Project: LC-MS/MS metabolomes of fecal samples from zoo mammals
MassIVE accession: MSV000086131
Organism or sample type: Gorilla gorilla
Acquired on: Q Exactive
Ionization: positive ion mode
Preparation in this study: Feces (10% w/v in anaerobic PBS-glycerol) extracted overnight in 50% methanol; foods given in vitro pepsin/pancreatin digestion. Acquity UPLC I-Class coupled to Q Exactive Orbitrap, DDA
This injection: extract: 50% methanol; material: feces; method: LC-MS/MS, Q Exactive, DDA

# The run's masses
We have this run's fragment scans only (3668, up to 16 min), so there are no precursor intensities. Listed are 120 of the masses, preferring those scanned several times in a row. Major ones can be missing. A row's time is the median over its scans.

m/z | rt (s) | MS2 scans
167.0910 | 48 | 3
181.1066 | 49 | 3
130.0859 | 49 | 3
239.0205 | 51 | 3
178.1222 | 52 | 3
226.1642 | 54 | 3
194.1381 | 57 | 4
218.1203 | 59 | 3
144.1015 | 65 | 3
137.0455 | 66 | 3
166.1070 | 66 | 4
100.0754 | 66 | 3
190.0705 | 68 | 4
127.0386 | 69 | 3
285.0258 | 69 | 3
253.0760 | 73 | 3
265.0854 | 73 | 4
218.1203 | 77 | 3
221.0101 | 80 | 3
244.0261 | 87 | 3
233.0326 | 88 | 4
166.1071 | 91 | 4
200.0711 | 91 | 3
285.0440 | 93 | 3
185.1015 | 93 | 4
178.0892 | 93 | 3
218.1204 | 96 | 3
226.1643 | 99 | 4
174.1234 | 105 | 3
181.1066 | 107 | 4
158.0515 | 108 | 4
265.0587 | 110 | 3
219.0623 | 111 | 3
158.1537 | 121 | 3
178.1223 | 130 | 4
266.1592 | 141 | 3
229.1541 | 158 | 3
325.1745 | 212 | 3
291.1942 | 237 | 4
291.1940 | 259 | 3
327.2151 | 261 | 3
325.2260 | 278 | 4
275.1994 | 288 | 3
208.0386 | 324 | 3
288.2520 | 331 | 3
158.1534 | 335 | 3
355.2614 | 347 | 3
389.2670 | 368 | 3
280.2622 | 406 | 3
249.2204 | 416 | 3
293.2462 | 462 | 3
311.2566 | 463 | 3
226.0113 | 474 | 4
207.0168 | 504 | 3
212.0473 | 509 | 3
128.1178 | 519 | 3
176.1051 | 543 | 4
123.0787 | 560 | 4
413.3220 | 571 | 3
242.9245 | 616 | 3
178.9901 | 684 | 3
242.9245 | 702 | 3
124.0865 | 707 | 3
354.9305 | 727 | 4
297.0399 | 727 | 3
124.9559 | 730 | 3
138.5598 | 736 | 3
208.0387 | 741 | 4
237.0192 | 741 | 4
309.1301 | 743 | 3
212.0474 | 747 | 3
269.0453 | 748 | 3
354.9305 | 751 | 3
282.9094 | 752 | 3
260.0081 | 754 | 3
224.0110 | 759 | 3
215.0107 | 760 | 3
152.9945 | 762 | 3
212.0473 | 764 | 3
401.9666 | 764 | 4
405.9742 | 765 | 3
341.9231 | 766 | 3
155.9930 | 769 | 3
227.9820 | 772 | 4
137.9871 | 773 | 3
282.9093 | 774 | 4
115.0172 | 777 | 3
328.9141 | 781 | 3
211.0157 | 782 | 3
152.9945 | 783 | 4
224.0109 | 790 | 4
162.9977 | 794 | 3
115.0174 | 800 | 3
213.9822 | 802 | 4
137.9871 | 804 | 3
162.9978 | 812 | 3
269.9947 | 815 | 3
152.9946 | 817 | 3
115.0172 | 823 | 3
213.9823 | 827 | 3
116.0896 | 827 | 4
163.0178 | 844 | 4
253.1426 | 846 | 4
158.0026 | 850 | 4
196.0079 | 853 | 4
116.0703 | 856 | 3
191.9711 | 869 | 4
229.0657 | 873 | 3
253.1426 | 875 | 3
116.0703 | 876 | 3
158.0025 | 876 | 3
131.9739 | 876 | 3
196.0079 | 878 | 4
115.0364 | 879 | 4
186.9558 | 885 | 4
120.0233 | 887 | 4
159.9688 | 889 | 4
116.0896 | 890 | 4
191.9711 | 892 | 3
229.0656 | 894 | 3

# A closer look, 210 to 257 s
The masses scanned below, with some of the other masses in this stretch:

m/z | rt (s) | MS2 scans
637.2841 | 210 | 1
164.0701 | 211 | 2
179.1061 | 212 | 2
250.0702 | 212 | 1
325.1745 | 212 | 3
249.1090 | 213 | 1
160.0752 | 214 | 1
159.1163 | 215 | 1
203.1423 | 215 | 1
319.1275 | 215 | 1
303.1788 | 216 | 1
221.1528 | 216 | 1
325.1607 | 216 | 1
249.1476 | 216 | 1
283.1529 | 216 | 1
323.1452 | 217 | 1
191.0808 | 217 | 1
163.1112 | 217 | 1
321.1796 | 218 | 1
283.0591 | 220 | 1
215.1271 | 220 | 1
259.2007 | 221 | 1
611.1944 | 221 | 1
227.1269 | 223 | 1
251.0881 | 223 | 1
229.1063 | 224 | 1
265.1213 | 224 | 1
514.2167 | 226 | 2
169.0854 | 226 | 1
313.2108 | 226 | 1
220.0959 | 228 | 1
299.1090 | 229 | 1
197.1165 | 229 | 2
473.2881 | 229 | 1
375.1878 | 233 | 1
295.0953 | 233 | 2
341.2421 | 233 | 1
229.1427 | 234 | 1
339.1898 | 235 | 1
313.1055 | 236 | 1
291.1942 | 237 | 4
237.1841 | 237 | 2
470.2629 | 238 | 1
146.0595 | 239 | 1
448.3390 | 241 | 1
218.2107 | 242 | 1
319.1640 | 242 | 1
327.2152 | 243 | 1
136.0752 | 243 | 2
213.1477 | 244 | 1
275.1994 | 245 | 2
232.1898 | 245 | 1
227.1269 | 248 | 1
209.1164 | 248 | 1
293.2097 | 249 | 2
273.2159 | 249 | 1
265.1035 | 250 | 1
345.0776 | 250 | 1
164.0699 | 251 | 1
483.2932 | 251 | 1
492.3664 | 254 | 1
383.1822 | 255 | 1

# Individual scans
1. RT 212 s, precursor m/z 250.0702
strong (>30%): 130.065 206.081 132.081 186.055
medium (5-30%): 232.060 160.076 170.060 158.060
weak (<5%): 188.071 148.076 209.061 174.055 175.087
Likely formula C12H11NO5 ([M+H]+, ion C12H12NO5+). (p = 0.98). Class: Indoles and derivatives.
Candidates for C12H11NO5 [M+H]+, with the chance of each:
0.45 2-hydroxy-2-(1H-indol-3-ylmethyl)propanedioic acid, O=C(O)C(O)(Cc1c[nH]c2ccccc12)C(=O)O
0.08 3-(3-formyl-1H-indol-4-yl)-2,3-dihydroxypropanoic acid, O=Cc1c[nH]c2cccc(C(O)C(O)C(=O)O)c12
0.04 2-hydroxy-3-(1H-indol-2-yl)butanedioic acid, O=C(O)C(O)C(C(=O)O)c1cc2ccccc2[nH]1
0.43 none of these
Peaks:
m/z 232.060 C12H10NO4+ loss of H2O
m/z 206.081 C11H12NO3+ loss of CO2
m/z 188.071 C11H10NO2+ loss of CH2O3
m/z 186.055 C11H8NO2+ loss of CH2O2 + H2O
m/z 170.060 C11H8NO+ loss of CH4O4
m/z 160.076 C10H10NO+ loss of C2H2O4
m/z 158.060 C10H8NO+ loss of C2H4O4
m/z 132.081 C9H10N+
m/z 130.065 C9H8N+

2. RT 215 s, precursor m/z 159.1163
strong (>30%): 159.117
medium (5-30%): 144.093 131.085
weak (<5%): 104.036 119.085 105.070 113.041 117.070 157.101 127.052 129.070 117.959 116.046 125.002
The ion is C12H15+. Possibly formed in the source. (p = 0.93).
Peaks:
m/z 159.117 precursor
m/z 144.093 C11H12+•
m/z 131.085 C10H11+ loss of C2H4
m/z 129.070 C10H9+ loss of C2H6
m/z 119.085 C9H11+ loss of C3H4
m/z 117.070 C9H9+ loss of C3H6
m/z 105.070 C8H9+ loss of C4H6

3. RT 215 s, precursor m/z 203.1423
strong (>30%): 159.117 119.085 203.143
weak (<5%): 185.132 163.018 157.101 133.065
The ion is C14H19O+. (p = 0.99).
Peaks:
m/z 203.143 precursor
m/z 185.132 C14H17+ loss of H2O
m/z 159.117 C12H15+ loss of C2H4O
m/z 119.085 C9H11+ loss of C5H8O

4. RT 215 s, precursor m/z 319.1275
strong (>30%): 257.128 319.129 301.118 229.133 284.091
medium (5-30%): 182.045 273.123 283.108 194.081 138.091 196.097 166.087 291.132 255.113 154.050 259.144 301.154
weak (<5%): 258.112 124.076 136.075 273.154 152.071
The ion is C16H19N2O5+. (p = 0.98).
Peaks:
m/z 319.129 precursor
m/z 301.118 C16H17N2O4+ loss of H2O
m/z 284.091 C16H14NO4+ loss of H2O + NH3
m/z 283.108 C16H15N2O3+ loss of 2 H2O
m/z 273.123 C15H17N2O3+ loss of CH2O2
m/z 258.112 C15H16NO3+ loss of CH3NO2
m/z 257.128 C15H17N2O2+ loss of CH2O3
m/z 255.113 C15H15N2O2+ loss of CH2O2 + H2O
m/z 229.133 C14H17N2O+ loss of C2H2O4
m/z 196.097 C10H14NO3+
m/z 194.081 C10H12NO3+
m/z 182.045 C8H8NO4+
m/z 166.087 C9H12NO2+
m/z 154.050 C7H8NO3+
m/z 138.091 C8H12NO+
m/z 124.076 C7H10NO+

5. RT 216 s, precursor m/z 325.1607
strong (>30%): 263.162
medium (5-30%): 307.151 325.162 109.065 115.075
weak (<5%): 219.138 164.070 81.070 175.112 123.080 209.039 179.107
Likely formula C15H26O6 ([M+Na]+, ion C15H26NaO6+). (p = 0.94).
Peaks:
m/z 325.162 precursor
m/z 307.151 C15H24NaO5+ loss of H2O
m/z 263.162 C14H24NaO3+ loss of CH2O3
m/z 219.138 C14H19O2+
m/z 115.075 C6H11O2+
m/z 109.065 C7H9O+

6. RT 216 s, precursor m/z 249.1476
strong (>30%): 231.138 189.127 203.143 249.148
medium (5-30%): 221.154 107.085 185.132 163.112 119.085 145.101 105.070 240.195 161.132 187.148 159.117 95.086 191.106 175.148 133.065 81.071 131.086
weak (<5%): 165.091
The ion is C15H21O3+. (p = 1.00). Class: Prenol lipids.
Peaks:
m/z 249.148 precursor
m/z 231.138 C15H19O2+ loss of H2O
m/z 221.154 C14H21O2+ loss of CO
m/z 203.143 C14H19O+ loss of CH2O2
m/z 191.106 C12H15O2+ loss of C3H6O
m/z 189.127 C13H17O+ loss of C2H4O2
m/z 187.148 C14H19+ loss of CH2O3
m/z 185.132 C14H17+ loss of CH2O2 + H2O
m/z 175.148 C13H19+ loss of C2H2O3
m/z 165.091 C10H13O2+ loss of C5H8O
m/z 163.112 C11H15O+ loss of C4H6O2
m/z 161.132 C12H17+ loss of C3H4O3
m/z 159.117 C12H15+ loss of C3H6O3
m/z 145.101 C11H13+
m/z 133.065 C9H9O+
m/z 131.086 C10H11+
m/z 119.085 C9H11+
m/z 107.085 C8H11+
m/z 105.070 C8H9+
m/z 95.086 C7H11+

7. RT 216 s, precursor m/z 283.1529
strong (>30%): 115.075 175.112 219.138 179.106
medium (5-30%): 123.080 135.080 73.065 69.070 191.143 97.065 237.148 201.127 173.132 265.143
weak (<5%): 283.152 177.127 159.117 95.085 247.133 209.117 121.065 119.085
The ion is C15H23O5+. (p = 1.00).
Peaks:
m/z 283.152 precursor
m/z 265.143 C15H21O4+ loss of H2O
m/z 237.148 C14H21O3+ loss of CH2O2
m/z 219.138 C14H19O2+ loss of CH2O2 + H2O
m/z 201.127 C14H17O+
m/z 191.143 C13H19O+ loss of C2H4O4
m/z 179.106 C11H15O2+
m/z 177.127 C12H17O+
m/z 175.112 C12H15O+
m/z 173.132 C13H17+
m/z 159.117 C12H15+
m/z 135.080 C9H11O+
m/z 123.080 C8H11O+
m/z 115.075 C6H11O2+
m/z 97.065 C6H9O+
m/z 73.065 C4H9O+
m/z 69.070 C5H9+

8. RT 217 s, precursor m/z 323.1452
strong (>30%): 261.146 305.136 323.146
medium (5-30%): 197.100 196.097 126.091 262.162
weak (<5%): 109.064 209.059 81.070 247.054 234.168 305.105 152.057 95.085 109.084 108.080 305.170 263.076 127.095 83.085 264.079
Likely formula C15H24O6 ([M+Na]+, ion C15H24NaO6+). (p = 0.93).
Peaks:
m/z 323.146 precursor
m/z 305.136 C15H22NaO5+ loss of H2O
m/z 261.146 C14H22NaO3+ loss of CH2O3

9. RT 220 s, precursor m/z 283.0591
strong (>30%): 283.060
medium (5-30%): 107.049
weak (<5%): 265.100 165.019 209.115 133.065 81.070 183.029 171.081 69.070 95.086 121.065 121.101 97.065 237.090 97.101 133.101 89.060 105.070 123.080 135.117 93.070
Ion formula probably C16H11O5+.

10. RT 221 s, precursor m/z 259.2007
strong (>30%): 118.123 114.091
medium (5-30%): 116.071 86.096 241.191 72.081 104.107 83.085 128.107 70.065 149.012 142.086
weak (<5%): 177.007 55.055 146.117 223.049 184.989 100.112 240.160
Likely formula C13H26N2O3 ([M+H]+, ion C13H27N2O3+). (p = 1.00). Class: Carboxylic acids and derivatives.
Peaks:
m/z 241.191 C13H25N2O2+ loss of H2O
m/z 142.086 C7H12NO2+
m/z 128.107 C7H14NO+
m/z 118.123 C6H16NO+
m/z 116.071 C5H10NO2+
m/z 114.091 C6H12NO+
m/z 104.107 C5H14NO+
m/z 86.096 C5H12N+
m/z 83.085 C6H11+
m/z 72.081 C4H10N+
m/z 70.065 C4H8N+

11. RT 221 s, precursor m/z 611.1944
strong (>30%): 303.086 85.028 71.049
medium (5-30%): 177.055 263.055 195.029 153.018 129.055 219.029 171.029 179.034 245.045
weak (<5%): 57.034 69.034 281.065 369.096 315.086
[M+H]+ of C28H34O15: Neohesperidin, COc1ccc(C2CC(=O)c3c(O)cc(OC4OC(CO)C(O)C(O)C4OC4OC(C)C(O)C(O)C4O)cc3O2)cc1O, or an isomer much like it. (p = 1.00). Class: Flavonoids.
Peaks:
m/z 303.086 C16H15O6+
m/z 263.055 C13H11O6+
m/z 245.045 C13H9O5+
m/z 219.029 C11H7O5+
m/z 195.029 C9H7O5+
m/z 179.034 C9H7O4+
m/z 177.055 C10H9O3+
m/z 171.029 C7H7O5+
m/z 153.018 C7H5O4+
m/z 129.055 C6H9O3+
m/z 85.028 C4H5O2+
m/z 71.049 C4H7O+

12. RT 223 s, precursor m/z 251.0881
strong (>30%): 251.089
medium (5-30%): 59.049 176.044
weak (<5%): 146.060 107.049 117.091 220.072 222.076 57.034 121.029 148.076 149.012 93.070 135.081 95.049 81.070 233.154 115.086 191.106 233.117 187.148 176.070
Likely formula C11H16O5 ([M+Na]+, ion C11H16NaO5+). This ion alone may not settle the call. (p = 0.93).
Peaks:
m/z 251.089 precursor
m/z 176.044 C8H9NaO3+•
m/z 135.081 C9H11O+
m/z 121.029 C7H5O2+
m/z 117.091 C6H13O2+
m/z 107.049 C7H7O+
m/z 95.049 C6H7O+
m/z 93.070 C7H9+
m/z 81.070 C6H9+
m/z 59.049 C3H7O+
m/z 57.034 C3H5O+

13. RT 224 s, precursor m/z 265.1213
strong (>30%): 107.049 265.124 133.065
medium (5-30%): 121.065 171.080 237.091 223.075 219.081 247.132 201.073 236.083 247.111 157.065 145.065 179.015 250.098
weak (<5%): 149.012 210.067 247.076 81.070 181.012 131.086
The ion is C18H17O2+. (p = 1.00).
Candidates, with the chance of each:
0.06 5,6,11,12-tetrahydrochrysene-2,8-diol, Oc1ccc2c(c1)CCC1=C2CCc2cc(O)ccc21 as [M+H]+
0.04 3'-methyl-2,2'-spirobi[1,3-dihydroindene]-1',5,5'-triol, CC1c2cc(O)ccc2C(O)C12Cc1ccc(O)cc1C2 as [M+H-H2O]+
0.90 none of these
Peaks:
m/z 265.124 precursor
m/z 247.111 C18H15O+ loss of H2O
m/z 237.091 C16H13O2+ loss of C2H4
m/z 223.075 C15H11O2+ loss of C3H6
m/z 219.081 C16H11O+ loss of C2H6O
m/z 171.080 C12H11O+ loss of C6H6O
m/z 157.065 C11H9O+
m/z 145.065 C10H9O+
m/z 133.065 C9H9O+
m/z 121.065 C8H9O+
m/z 107.049 C7H7O+

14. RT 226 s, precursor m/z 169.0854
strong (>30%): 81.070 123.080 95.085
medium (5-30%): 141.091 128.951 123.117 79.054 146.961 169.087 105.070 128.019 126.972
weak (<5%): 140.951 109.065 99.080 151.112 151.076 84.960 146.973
The ion is C9H13O3+. (p = 1.00).
Peaks:
m/z 169.087 precursor
m/z 141.091 C8H13O2+ loss of CO
m/z 123.080 C8H11O+ loss of CH2O2
m/z 109.065 C7H9O+ loss of C2H4O2
m/z 105.070 C8H9+ loss of CH2O2 + H2O
m/z 99.080 C6H11O+ loss of C3H2O2
m/z 95.085 C7H11+ loss of C2H2O3
m/z 81.070 C6H9+ loss of C3H4O3
m/z 79.054 C6H7+ loss of C3H6O3

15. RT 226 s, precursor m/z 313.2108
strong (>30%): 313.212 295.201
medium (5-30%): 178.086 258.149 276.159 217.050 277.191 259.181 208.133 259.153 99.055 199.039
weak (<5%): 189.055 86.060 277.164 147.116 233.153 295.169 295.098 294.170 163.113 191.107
Ion formula probably C16H29N2O4+. (p = 0.53).
Peaks:
m/z 313.212 precursor
m/z 295.201 C16H27N2O3+ loss of H2O
m/z 277.191 C16H25N2O2+ loss of 2 H2O
m/z 259.181 C16H23N2O+ loss of 3 H2O
m/z 233.153 C15H21O2+
m/z 208.133 C12H18NO2+
m/z 163.113 C11H15O+
m/z 147.116 C11H15+
m/z 99.055 C4H7N2O+
m/z 86.060 C4H8NO+

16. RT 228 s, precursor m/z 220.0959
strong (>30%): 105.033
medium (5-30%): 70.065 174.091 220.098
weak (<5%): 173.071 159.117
The ion is C12H14NO3+. (p = 1.00). Class: Carboxylic acids and derivatives.
Peaks:
m/z 220.098 precursor
m/z 174.091 C11H12NO+ loss of CH2O2
m/z 105.033 C7H5O+
m/z 70.065 C4H8N+

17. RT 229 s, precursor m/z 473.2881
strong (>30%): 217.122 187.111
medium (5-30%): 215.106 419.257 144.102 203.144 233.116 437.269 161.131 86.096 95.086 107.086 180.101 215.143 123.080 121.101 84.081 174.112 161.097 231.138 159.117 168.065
Neutral losses: 2 H2O to 437.269, 3 H2O to 419.257. Small ions: 174.112 C8H16NO3+, 159.117 C12H15+, 144.102 C7H14NO2+, 123.080 C8H11O+, 121.101 C9H13+, 107.086 C8H11+, 95.086 C7H11+, 86.096 C5H12N+, 84.081 C5H10N+. No formula scored well. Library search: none.

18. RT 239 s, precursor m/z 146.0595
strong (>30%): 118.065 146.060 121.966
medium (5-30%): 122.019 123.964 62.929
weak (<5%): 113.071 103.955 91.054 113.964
The ion is C9H8NO+. (p = 1.00). Class: Indoles and derivatives.
Peaks:
m/z 146.060 precursor
m/z 118.065 C8H8N+ loss of CO

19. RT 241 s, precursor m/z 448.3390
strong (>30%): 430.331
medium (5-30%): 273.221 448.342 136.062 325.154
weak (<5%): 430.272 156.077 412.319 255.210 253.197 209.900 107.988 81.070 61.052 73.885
The ion is C27H46NO4+. (p = 1.00). Class: Steroids and steroid derivatives.
Peaks:
m/z 448.342 precursor
m/z 430.331 C27H44NO3+ loss of H2O
m/z 273.221 C19H29O+

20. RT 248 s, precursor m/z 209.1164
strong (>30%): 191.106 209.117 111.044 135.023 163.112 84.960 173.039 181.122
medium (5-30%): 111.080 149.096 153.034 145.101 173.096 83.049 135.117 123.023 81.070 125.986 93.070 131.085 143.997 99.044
The ion is C12H17O3+. Possibly formed in the source. (p = 1.00).
Peaks:
m/z 209.117 precursor
m/z 191.106 C12H15O2+ loss of H2O
m/z 181.122 C11H17O2+ loss of CO
m/z 173.096 C12H13O+ loss of 2 H2O
m/z 163.112 C11H15O+ loss of CH2O2
m/z 149.096 C10H13O+ loss of C2H4O2
m/z 145.101 C11H13+ loss of CH2O2 + H2O
m/z 135.117 C10H15+ loss of C2H2O3
m/z 131.085 C10H11+ loss of C2H6O3
m/z 111.080 C7H11O+ loss of C5H6O2
m/z 111.044 C6H7O2+ loss of C6H10O
m/z 99.044 C5H7O2+
m/z 93.070 C7H9+
m/z 83.049 C5H7O+
m/z 81.070 C6H9+

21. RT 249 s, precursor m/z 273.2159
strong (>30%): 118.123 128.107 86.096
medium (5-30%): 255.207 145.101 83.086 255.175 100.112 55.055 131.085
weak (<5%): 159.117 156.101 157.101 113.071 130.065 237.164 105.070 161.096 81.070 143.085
Likely formula C14H28N2O3 ([M+H]+, ion C14H29N2O3+). (p = 0.98). Class: Carboxylic acids and derivatives.
Peaks:
m/z 255.207 C14H27N2O2+ loss of H2O
m/z 159.117 C12H15+
m/z 156.101 C8H14NO2+
m/z 145.101 C11H13+
m/z 131.085 C10H11+
m/z 128.107 C7H14NO+
m/z 118.123 C6H16NO+
m/z 100.112 C6H14N+
m/z 86.096 C5H12N+
m/z 83.086 C6H11+
m/z 55.055 C4H7+

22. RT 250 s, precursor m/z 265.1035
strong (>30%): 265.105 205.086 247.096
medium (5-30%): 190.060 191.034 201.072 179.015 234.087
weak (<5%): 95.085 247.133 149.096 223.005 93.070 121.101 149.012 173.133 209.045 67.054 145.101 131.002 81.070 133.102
Likely formula C12H18O5 ([M+Na]+, ion C12H18NaO5+). (p = 0.94).
Peaks:
m/z 265.105 precursor
m/z 234.087 C11H15NaO4+•
m/z 205.086 C12H13O3+
m/z 190.060 C9H11NaO3+•
m/z 95.085 C7H11+

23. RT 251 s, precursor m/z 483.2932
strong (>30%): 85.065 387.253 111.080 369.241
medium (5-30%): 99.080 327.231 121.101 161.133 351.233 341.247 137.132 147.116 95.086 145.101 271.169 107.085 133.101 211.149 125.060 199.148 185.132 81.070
The ion is C26H43O8+. (p = 0.98).
Peaks:
m/z 387.253 C24H35O4+
m/z 351.233 C24H31O2+
m/z 341.247 C23H33O2+
m/z 211.149 C16H19+
m/z 199.148 C15H19+
m/z 185.132 C14H17+
m/z 161.133 C12H17+
m/z 147.116 C11H15+
m/z 145.101 C11H13+
m/z 137.132 C10H17+
m/z 133.101 C10H13+
m/z 125.060 C7H9O2+
m/z 121.101 C9H13+
m/z 111.080 C7H11O+
m/z 107.085 C8H11+
m/z 99.080 C6H11O+
m/z 95.086 C7H11+
m/z 85.065 C5H9O+
m/z 81.070 C6H9+

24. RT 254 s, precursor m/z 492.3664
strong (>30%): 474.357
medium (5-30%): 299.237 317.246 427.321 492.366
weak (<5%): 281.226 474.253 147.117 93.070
The ion is C29H50NO5+. (p = 0.96).
Peaks:
m/z 492.366 precursor
m/z 474.357 C29H48NO4+ loss of H2O
m/z 427.321 C28H43O3+
m/z 317.246 C21H33O2+
m/z 299.237 C21H31O+

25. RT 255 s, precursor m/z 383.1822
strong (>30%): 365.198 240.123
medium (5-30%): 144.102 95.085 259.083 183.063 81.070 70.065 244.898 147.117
Small ions: 144.102 C7H14NO2+, 95.085 C7H11+, 81.070 C6H9+, 70.065 C4H8N+. No formula scored well. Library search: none.

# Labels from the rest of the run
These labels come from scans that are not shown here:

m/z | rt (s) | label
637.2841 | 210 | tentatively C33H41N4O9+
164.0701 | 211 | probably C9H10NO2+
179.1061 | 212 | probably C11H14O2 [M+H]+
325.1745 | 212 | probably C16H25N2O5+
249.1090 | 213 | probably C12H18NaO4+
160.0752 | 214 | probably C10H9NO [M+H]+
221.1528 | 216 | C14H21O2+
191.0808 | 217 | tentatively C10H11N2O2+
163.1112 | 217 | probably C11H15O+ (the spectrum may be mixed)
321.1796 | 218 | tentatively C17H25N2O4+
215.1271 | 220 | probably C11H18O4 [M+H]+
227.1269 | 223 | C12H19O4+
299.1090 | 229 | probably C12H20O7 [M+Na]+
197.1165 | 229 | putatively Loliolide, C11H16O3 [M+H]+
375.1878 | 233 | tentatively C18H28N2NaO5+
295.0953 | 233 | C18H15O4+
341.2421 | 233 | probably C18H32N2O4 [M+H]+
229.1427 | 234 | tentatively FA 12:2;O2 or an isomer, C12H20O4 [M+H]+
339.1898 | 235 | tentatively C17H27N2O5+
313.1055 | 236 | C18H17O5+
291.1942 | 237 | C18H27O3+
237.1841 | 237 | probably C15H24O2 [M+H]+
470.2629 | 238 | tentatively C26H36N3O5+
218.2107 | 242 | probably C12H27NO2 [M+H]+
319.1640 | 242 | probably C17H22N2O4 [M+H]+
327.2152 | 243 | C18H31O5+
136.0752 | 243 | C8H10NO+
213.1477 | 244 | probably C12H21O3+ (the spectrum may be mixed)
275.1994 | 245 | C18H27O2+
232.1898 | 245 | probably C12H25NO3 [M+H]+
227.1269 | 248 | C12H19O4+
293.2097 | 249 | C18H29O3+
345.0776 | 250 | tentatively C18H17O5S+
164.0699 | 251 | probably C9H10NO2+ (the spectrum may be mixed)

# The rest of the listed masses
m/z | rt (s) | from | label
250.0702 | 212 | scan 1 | probably C12H11NO5 [M+H]+
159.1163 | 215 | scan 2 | probably C12H15+
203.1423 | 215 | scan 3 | C14H19O+
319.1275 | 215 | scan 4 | C16H19N2O5+
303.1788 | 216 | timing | probably [M+H]+ of the molecule that gives 325.1607 (C15H26O6)
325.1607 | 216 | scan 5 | probably C15H26O6 [M+Na]+
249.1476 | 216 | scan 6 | C15H21O3+
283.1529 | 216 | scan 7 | C15H23O5+
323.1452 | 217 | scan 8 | probably C15H24O6 [M+Na]+
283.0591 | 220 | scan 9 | tentatively C16H11O5+
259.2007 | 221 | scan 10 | probably C13H26N2O3 [M+H]+
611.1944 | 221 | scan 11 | Neohesperidin or an isomer, C28H34O15 [M+H]+
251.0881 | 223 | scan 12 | probably C11H16O5 [M+Na]+
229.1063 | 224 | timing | probably [M+H]+ of the molecule that gives 251.0881 (C11H16O5)
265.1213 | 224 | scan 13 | C18H17O2+
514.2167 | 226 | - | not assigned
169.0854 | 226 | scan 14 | C9H13O3+
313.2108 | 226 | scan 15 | tentatively C16H29N2O4+
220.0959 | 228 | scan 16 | C12H14NO3+
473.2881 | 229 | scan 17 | not assigned
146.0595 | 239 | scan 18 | C9H8NO+
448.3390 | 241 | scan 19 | C27H46NO4+
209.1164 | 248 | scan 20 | C12H17O3+
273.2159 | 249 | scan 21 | probably C14H28N2O3 [M+H]+
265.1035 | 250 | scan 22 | probably C12H18O5 [M+Na]+
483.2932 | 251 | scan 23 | C26H43O8+
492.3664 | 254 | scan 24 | C29H50NO5+
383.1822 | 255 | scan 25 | not assigned

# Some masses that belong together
- At 216 s, 2 masses probably come from one molecule, C15H26O6: 325.1607 [M+Na]+ and 303.1788 [M+H]+.
- At 223 s, 2 masses probably come from one molecule, C11H16O5: 251.0881 [M+Na]+ and 229.1063 [M+H]+.